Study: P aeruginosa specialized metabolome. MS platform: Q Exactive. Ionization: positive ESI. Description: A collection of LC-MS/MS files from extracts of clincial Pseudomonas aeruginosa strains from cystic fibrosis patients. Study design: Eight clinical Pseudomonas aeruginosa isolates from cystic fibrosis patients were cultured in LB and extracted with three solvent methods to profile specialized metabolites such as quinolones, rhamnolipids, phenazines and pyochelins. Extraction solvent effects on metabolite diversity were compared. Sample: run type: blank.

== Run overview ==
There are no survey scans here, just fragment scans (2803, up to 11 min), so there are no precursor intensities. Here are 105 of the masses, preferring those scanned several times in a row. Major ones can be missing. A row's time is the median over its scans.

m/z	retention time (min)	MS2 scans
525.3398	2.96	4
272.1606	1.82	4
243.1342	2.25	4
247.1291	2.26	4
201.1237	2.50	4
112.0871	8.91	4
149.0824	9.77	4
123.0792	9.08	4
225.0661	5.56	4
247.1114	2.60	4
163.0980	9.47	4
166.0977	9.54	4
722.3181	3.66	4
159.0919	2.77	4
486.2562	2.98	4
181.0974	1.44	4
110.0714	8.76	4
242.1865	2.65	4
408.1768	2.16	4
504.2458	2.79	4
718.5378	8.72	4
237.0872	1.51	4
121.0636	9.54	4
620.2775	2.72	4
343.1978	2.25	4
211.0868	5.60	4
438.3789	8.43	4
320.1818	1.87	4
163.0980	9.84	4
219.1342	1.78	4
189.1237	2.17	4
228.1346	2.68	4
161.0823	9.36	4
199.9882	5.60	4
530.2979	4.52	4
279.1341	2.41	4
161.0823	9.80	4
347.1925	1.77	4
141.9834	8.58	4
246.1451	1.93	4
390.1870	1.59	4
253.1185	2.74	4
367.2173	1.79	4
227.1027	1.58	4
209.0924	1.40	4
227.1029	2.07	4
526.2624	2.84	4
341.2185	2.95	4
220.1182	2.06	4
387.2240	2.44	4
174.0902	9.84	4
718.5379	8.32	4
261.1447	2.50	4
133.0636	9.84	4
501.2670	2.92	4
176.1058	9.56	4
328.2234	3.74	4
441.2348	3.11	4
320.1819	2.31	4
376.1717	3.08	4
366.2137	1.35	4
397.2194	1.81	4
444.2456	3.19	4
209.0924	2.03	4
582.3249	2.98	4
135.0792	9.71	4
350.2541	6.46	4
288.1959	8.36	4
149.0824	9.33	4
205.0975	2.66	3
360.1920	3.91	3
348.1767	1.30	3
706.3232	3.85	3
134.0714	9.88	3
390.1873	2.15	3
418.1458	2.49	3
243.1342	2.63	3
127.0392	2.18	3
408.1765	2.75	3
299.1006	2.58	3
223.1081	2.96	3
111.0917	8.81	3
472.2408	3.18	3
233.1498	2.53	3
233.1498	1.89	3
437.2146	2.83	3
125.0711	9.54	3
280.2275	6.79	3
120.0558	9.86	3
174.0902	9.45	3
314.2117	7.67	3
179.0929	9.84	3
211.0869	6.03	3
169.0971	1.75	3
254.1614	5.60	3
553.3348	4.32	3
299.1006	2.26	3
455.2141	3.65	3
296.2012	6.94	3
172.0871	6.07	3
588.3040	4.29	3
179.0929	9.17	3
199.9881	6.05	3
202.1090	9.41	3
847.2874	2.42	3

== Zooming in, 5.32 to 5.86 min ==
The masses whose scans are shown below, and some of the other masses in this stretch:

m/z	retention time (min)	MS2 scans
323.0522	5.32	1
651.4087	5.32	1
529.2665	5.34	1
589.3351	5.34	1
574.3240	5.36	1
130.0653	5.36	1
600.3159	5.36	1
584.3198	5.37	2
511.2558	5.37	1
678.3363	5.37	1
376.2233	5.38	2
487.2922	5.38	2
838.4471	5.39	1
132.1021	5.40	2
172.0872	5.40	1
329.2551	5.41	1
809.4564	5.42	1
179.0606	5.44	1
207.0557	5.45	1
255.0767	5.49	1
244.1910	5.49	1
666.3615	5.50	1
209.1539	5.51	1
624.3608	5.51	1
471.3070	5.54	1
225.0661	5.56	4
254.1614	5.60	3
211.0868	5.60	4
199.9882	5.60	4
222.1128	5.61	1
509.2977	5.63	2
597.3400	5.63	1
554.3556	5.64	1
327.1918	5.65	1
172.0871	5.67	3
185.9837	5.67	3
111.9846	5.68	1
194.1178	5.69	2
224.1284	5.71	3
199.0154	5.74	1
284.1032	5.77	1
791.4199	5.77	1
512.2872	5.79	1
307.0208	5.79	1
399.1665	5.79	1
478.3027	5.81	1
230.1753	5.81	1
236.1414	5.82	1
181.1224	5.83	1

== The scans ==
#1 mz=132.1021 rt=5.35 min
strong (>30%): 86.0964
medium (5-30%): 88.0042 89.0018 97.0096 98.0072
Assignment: Likely formula C6H13NO2 ([M+H]+, ion C6H14NO2+). Class: Carboxylic acids and derivatives.
Possible structures for C6H13NO2 [M+H]+ (probability):
  Leucine, CC(C)CC(N)C(=O)O 13%
  Isoleucine, CCC(C)C(N)C(=O)O 6%
  Norleucine, CCCCC(N)C(=O)O 4%
  not listed 77%
Peaks:
  86.0964 C5H12N+ loss of CH2O2

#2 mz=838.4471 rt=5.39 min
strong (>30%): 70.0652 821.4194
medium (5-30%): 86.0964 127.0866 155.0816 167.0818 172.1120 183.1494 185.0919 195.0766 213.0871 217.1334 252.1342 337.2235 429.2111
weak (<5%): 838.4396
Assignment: Likely formula C41H56N8O10 ([M+NH4]+, ion C41H60N9O10+).
Peaks:
  70.0652 C4H8N+
  86.0964 C5H12N+
  127.0866 C6H11N2O+
  155.0816 C7H11N2O2+
  167.0818 C8H11N2O2+
  172.1120 C12H14N+
  183.1494 C10H19N2O+
  185.0919 C8H13N2O3+
  195.0766 C9H11N2O3+
  213.0871 C9H13N2O4+
  217.1334 C13H17N2O+
  252.1342 C12H18N3O3+
  337.2235 C17H29N4O3+
  429.2111 C21H33O9+
  821.4194 C41H57N8O10+ loss of NH3
  838.4396 precursor

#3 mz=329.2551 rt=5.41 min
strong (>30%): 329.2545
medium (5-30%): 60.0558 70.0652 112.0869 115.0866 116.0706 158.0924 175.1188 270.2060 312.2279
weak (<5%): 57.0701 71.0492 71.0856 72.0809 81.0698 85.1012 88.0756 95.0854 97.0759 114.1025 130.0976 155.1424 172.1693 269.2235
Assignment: C10:0 N-Acyl Arginine, C16H32N4O3, [M+H]+, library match (level 2). SMILES CCCCCCCCCC(=O)NC(CCCN=C(N)N)C(=O)O.
Peaks:
  57.0701 C4H9+ (*CCCC)
  70.0652 C4H8N+
  71.0492 C4H7O+
  71.0856 C5H11+ (*CCCCC)
  72.0809 C4H10N+
  81.0698 C6H9+
  85.1012 C6H13+ (*CCCCCC)
  88.0756 C4H10NO+
  95.0854 C7H11+
  97.0759 C5H9N2+
  112.0869 C5H10N3+
  114.1025 C5H12N3+
  115.0866 C5H11N2O+
  116.0706 C5H10NO2+
  130.0976 C5H12N3O+
  155.1424 C10H19O+ (*C(=O)CCCCCCCCC)
  158.0924 C6H12N3O2+ (*C(CCCN=C(N)N)C(=O)O)
  172.1693 C10H22NO+ (*NC(=O)CCCCCCCCC)
  175.1188 C6H15N4O2+ (*NC(CCCN=C(N)N)C(=O)O)
  270.2060 C15H28NO3+ (*CCCC(NC(=O)CCCCCCCCC)C(=O)O)
  312.2279 C16H30N3O3+ loss of NH3
  329.2545 precursor

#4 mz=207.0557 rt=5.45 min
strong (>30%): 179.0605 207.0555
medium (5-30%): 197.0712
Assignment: The ion is C13H7N2O+.
Peaks:
  179.0605 C12H7N2+ loss of CO
  207.0555 precursor

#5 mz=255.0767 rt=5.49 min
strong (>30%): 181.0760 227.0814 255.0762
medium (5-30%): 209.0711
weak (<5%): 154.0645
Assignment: Likely formula C14H10N2O3 ([M+H]+, ion C14H11N2O3+).
Possible structures for C14H10N2O3 [M+H]+ (probability):
  9H-Pyrido(3,4-b)indole-3-carboxylic acid, 1-acetyl-, CC(=O)c1nc(C(=O)O)cc2c1[nH]c1ccccc12 15%
  O=C(O)c1cc2c([nH]c3ccccc32)c(C=CO)n1 (in silico) 10%
  not listed 75%
Peaks:
  154.0645 C11H8N+
  181.0760 C12H9N2+ loss of C2H2O3
  209.0711 C13H9N2O+ loss of CH2O2
  227.0814 C13H11N2O2+ loss of CO
  255.0762 precursor

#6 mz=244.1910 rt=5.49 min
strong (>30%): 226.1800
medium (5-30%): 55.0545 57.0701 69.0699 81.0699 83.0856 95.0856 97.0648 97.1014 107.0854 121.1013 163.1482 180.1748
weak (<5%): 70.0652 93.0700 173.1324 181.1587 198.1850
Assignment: Likely formula C13H25NO3 ([M+H]+, ion C13H26NO3+). Class: Fatty Acyls.
Possible structures for C13H25NO3 [M+H]+ (probability):
  13-amino-13-oxotridecanoic acid, NC(=O)CCCCCCCCCCCC(=O)O (in silico) 21%
  not listed 79%
Peaks:
  55.0545 C4H7+
  57.0701 C4H9+
  69.0699 C5H9+
  70.0652 C4H8N+
  81.0699 C6H9+
  83.0856 C6H11+
  93.0700 C7H9+
  95.0856 C7H11+
  97.0648 C6H9O+
  97.1014 C7H13+
  107.0854 C8H11+
  121.1013 C9H13+
  163.1482 C12H19+
  173.1324 C13H17+
  180.1748 C12H22N+ loss of CH2O2 + H2O
  181.1587 C12H21O+ loss of CH5NO2
  198.1850 C12H24NO+ loss of CH2O2
  226.1800 C13H24NO2+ loss of H2O

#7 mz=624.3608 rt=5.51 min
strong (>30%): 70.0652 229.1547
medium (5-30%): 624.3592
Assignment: Low-mass fragments fit 70.0652 C4H8N+. Often a marker: 70.0652 (proline immonium); isomers are possible. No confident formula. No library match.

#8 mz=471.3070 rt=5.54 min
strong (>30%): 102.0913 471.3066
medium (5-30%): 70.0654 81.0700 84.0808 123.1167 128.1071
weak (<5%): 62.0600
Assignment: Likely formula C24H42N2O7 ([M+H]+, ion C24H43N2O7+).
Peaks:
  62.0600 C2H8NO+
  70.0654 C4H8N+
  81.0700 C6H9+
  84.0808 C5H10N+
  102.0913 C5H12NO+
  123.1167 C9H15+
  128.1071 C7H14NO+
  471.3066 precursor

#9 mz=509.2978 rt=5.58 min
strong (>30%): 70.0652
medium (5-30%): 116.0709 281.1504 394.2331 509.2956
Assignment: Likely formula C25H40N4O7 ([M+H]+, ion C25H41N4O7+).
Peaks:
  70.0652 C4H8N+
  116.0709 C5H10NO2+
  281.1504 C14H21N2O4+
  394.2331 C20H32N3O5+
  509.2956 precursor

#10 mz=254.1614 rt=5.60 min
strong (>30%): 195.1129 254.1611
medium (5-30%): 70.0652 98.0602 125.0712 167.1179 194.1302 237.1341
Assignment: [M+H]+ of C11H19N5O2; a weak lead is Verpacamide A, NC(N)=NCCCC1NC(=O)C2CCCN2C1=O or something close to it. Class: Carboxylic acids and derivatives.
Peaks:
  70.0652 C4H8N+
  98.0602 C5H8NO+
  125.0712 C6H9N2O+
  167.1179 C9H15N2O+ loss of C2H5N3O
  195.1129 C10H15N2O2+ loss of CH5N3
  237.1341 C11H17N4O2+ loss of NH3
  254.1611 precursor

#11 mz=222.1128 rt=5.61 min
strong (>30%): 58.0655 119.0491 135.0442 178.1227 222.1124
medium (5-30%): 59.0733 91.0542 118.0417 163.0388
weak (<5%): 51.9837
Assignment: The ion is C12H16NO3+.
Peaks:
  58.0655 C3H8N+
  91.0542 C7H7+
  118.0417 C8H6O+•
  119.0491 C8H7O+
  135.0442 C8H7O2+ loss of C4H9NO
  163.0388 C9H7O3+ loss of C3H9N
  178.1227 C11H16NO+ loss of CO2
  222.1124 precursor

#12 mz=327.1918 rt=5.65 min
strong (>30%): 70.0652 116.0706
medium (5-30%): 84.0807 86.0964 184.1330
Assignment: Likely formula C16H26N2O5 ([M+H]+, ion C16H27N2O5+). Class: Carboxylic acids and derivatives.
Peaks:
  70.0652 C4H8N+
  84.0807 C5H10N+
  86.0964 C5H12N+
  116.0706 C5H10NO2+
  184.1330 C10H18NO2+

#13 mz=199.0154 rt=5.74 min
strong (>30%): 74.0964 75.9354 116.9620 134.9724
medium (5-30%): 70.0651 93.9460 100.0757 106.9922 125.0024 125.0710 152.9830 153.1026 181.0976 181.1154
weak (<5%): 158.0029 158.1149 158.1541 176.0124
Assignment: No confident formula. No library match.

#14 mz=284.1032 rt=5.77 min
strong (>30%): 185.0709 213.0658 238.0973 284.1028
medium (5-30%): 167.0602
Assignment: Likely formula C15H13N3O3 ([M+H]+, ion C15H14N3O3+).
Possible structures for C15H13N3O3 [M+H]+ (probability):
  2-(9H-pyrido[3,4-b]indole-3-carbonylamino)propanoic acid, CC(NC(=O)c1cc2c(cn1)[nH]c1ccccc12)C(=O)O 29%
  CC(NC(=O)c1nccc2c1[nH]c1ccccc12)C(=O)O (in silico) 15%
  not listed 56%
Peaks:
  167.0602 C11H7N2+
  185.0709 C11H9N2O+ loss of C4H5NO2
  213.0658 C12H9N2O2+ loss of C3H5NO
  238.0973 C14H12N3O+ loss of CH2O2
  284.1028 precursor

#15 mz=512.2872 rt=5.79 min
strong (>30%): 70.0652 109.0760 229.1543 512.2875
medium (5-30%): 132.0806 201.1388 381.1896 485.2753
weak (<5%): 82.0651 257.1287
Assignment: Likely formula C27H37N5O5 ([M+H]+, ion C27H38N5O5+).
Peaks:
  70.0652 C4H8N+
  82.0651 C5H8N+
  109.0760 C6H9N2+
  132.0806 C9H10N+
  201.1388 C13H17N2+
  229.1543 C11H21N2O3+
  257.1287 C15H17N2O2+
  485.2753 C26H37N4O5+ loss of HCN
  512.2875 precursor

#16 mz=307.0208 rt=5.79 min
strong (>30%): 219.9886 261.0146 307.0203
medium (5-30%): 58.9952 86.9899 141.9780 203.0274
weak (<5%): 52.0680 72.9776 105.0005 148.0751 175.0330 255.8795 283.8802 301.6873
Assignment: The ion is C13H11N2O3S2+. Class: Carboxylic acids and derivatives.
Peaks:
  58.9952 C2H3S+
  86.9899 C3H3OS+
  105.0005 C3H5O2S+
  141.9780 C5H4NS2+
  175.0330 C9H7N2S+
  203.0274 C10H7N2OS+
  219.9886 C10H6NOS2+ loss of C3H5NO2
  261.0146 C12H9N2OS2+ loss of CH2O2
  307.0203 precursor

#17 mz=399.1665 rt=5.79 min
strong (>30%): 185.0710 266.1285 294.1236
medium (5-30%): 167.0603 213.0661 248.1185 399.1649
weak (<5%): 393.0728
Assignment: Likely formula C20H22N4O5 ([M+H]+, ion C20H23N4O5+).
Possible structures for C20H22N4O5 [M+H]+ (probability):
  CC(C)C(NC(=O)c1cc2c(cn1)[nH]c1ccccc12)C(=O)NC(CO)C(=O)O (in silico) 21%
  not listed 79%
Peaks:
  167.0603 C11H7N2+
  185.0710 C11H9N2O+
  213.0661 C12H9N2O2+
  248.1185 C16H14N3+
  266.1285 C16H16N3O+
  294.1236 C17H16N3O2+
  399.1649 precursor

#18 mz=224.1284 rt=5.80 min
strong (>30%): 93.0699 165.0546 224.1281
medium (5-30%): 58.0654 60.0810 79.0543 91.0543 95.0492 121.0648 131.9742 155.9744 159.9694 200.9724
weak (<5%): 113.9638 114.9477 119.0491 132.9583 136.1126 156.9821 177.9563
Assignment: The ion is C12H18NO3+.
Possible structures for C12H18NO3 [M]+ (probability):
  tyrosine betaine, C[N+](C)(C)C(Cc1ccc(O)cc1)C(=O)O 10%
  C[N+](C)(C)CC(OC(=O)O)c1ccccc1 (in silico) 5%
  not listed 85%
Peaks:
  58.0654 C3H8N+
  60.0810 C3H10N+
  79.0543 C6H7+
  91.0543 C7H7+
  93.0699 C7H9+
  95.0492 C6H7O+
  119.0491 C8H7O+
  121.0648 C8H9O+
  136.1126 C9H14N+ loss of C3H4O3
  165.0546 C9H9O3+ loss of C3H9N
  224.1281 precursor

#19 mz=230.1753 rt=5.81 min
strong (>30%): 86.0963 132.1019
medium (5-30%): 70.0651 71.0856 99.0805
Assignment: Likely formula C12H23NO3 ([M+H]+, ion C12H24NO3+).
Peaks:
  70.0651 C4H8N+
  71.0856 C5H11+
  86.0963 C5H12N+
  99.0805 C6H11O+
  132.1019 C6H14NO2+ loss of C6H10O

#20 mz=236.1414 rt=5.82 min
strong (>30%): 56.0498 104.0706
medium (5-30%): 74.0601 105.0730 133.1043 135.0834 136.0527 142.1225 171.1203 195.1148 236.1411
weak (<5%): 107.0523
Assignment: Low-mass fragments fit 142.1225 C8H16NO+, 104.0706 C4H10NO2+, 74.0601 C3H8NO+, 56.0498 C3H6N+. Ranked ion formulas (unconfirmed): C11H23ClNO2+, score 0.11. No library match.

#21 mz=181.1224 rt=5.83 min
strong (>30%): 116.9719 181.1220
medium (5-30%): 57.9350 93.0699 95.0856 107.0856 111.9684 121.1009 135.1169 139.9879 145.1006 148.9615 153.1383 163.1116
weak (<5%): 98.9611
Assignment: [M+H]+ of C11H16O2, probably Dihydroactinidiolide, CC1(C)CCCC2(C)OC(=O)C=C12.

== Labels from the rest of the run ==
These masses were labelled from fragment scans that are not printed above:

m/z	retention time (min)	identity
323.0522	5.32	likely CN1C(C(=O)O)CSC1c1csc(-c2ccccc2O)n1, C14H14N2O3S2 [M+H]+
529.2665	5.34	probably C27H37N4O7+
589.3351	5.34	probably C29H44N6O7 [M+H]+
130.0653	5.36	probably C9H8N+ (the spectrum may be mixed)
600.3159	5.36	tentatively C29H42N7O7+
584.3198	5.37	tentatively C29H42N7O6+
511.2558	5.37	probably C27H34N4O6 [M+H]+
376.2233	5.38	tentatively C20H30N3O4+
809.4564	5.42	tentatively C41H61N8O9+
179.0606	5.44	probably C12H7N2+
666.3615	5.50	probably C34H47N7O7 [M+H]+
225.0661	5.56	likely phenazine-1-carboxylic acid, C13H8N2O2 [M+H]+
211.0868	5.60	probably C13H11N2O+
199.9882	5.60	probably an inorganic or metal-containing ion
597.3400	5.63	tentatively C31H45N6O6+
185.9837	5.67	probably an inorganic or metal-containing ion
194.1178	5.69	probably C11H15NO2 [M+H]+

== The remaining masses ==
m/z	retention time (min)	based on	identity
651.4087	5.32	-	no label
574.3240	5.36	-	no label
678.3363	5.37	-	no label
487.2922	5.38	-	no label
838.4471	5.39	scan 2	probably C41H56N8O10 [M+NH4]+
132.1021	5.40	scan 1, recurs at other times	probably C6H13NO2 [M+H]+ (perhaps background, or a peak's tail)
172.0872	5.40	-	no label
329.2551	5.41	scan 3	putatively C10:0 N-Acyl Arginine, C16H32N4O3 [M+H]+
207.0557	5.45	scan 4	C13H7N2O+
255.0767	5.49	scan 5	probably C14H10N2O3 [M+H]+
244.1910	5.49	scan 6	probably C13H25NO3 [M+H]+
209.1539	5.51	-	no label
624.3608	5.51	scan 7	no label
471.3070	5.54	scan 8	probably C24H42N2O7 [M+H]+
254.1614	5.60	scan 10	tentatively Verpacamide A or an isomer, C11H19N5O2 [M+H]+
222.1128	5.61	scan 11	C12H16NO3+
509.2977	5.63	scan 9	probably C25H40N4O7 [M+H]+
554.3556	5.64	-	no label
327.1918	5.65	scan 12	probably C16H26N2O5 [M+H]+
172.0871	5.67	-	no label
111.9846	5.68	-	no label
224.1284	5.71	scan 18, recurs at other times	C12H18NO3+ (perhaps background, or a peak's tail)
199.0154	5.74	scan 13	no label
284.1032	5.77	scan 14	probably C15H13N3O3 [M+H]+
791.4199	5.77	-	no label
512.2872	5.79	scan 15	probably C27H37N5O5 [M+H]+
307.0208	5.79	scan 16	C13H11N2O3S2+
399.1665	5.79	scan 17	probably C20H22N4O5 [M+H]+
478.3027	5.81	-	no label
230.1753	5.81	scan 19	probably C12H23NO3 [M+H]+
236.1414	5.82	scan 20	no label
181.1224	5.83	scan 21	likely Dihydroactinidiolide, C11H16O2 [M+H]+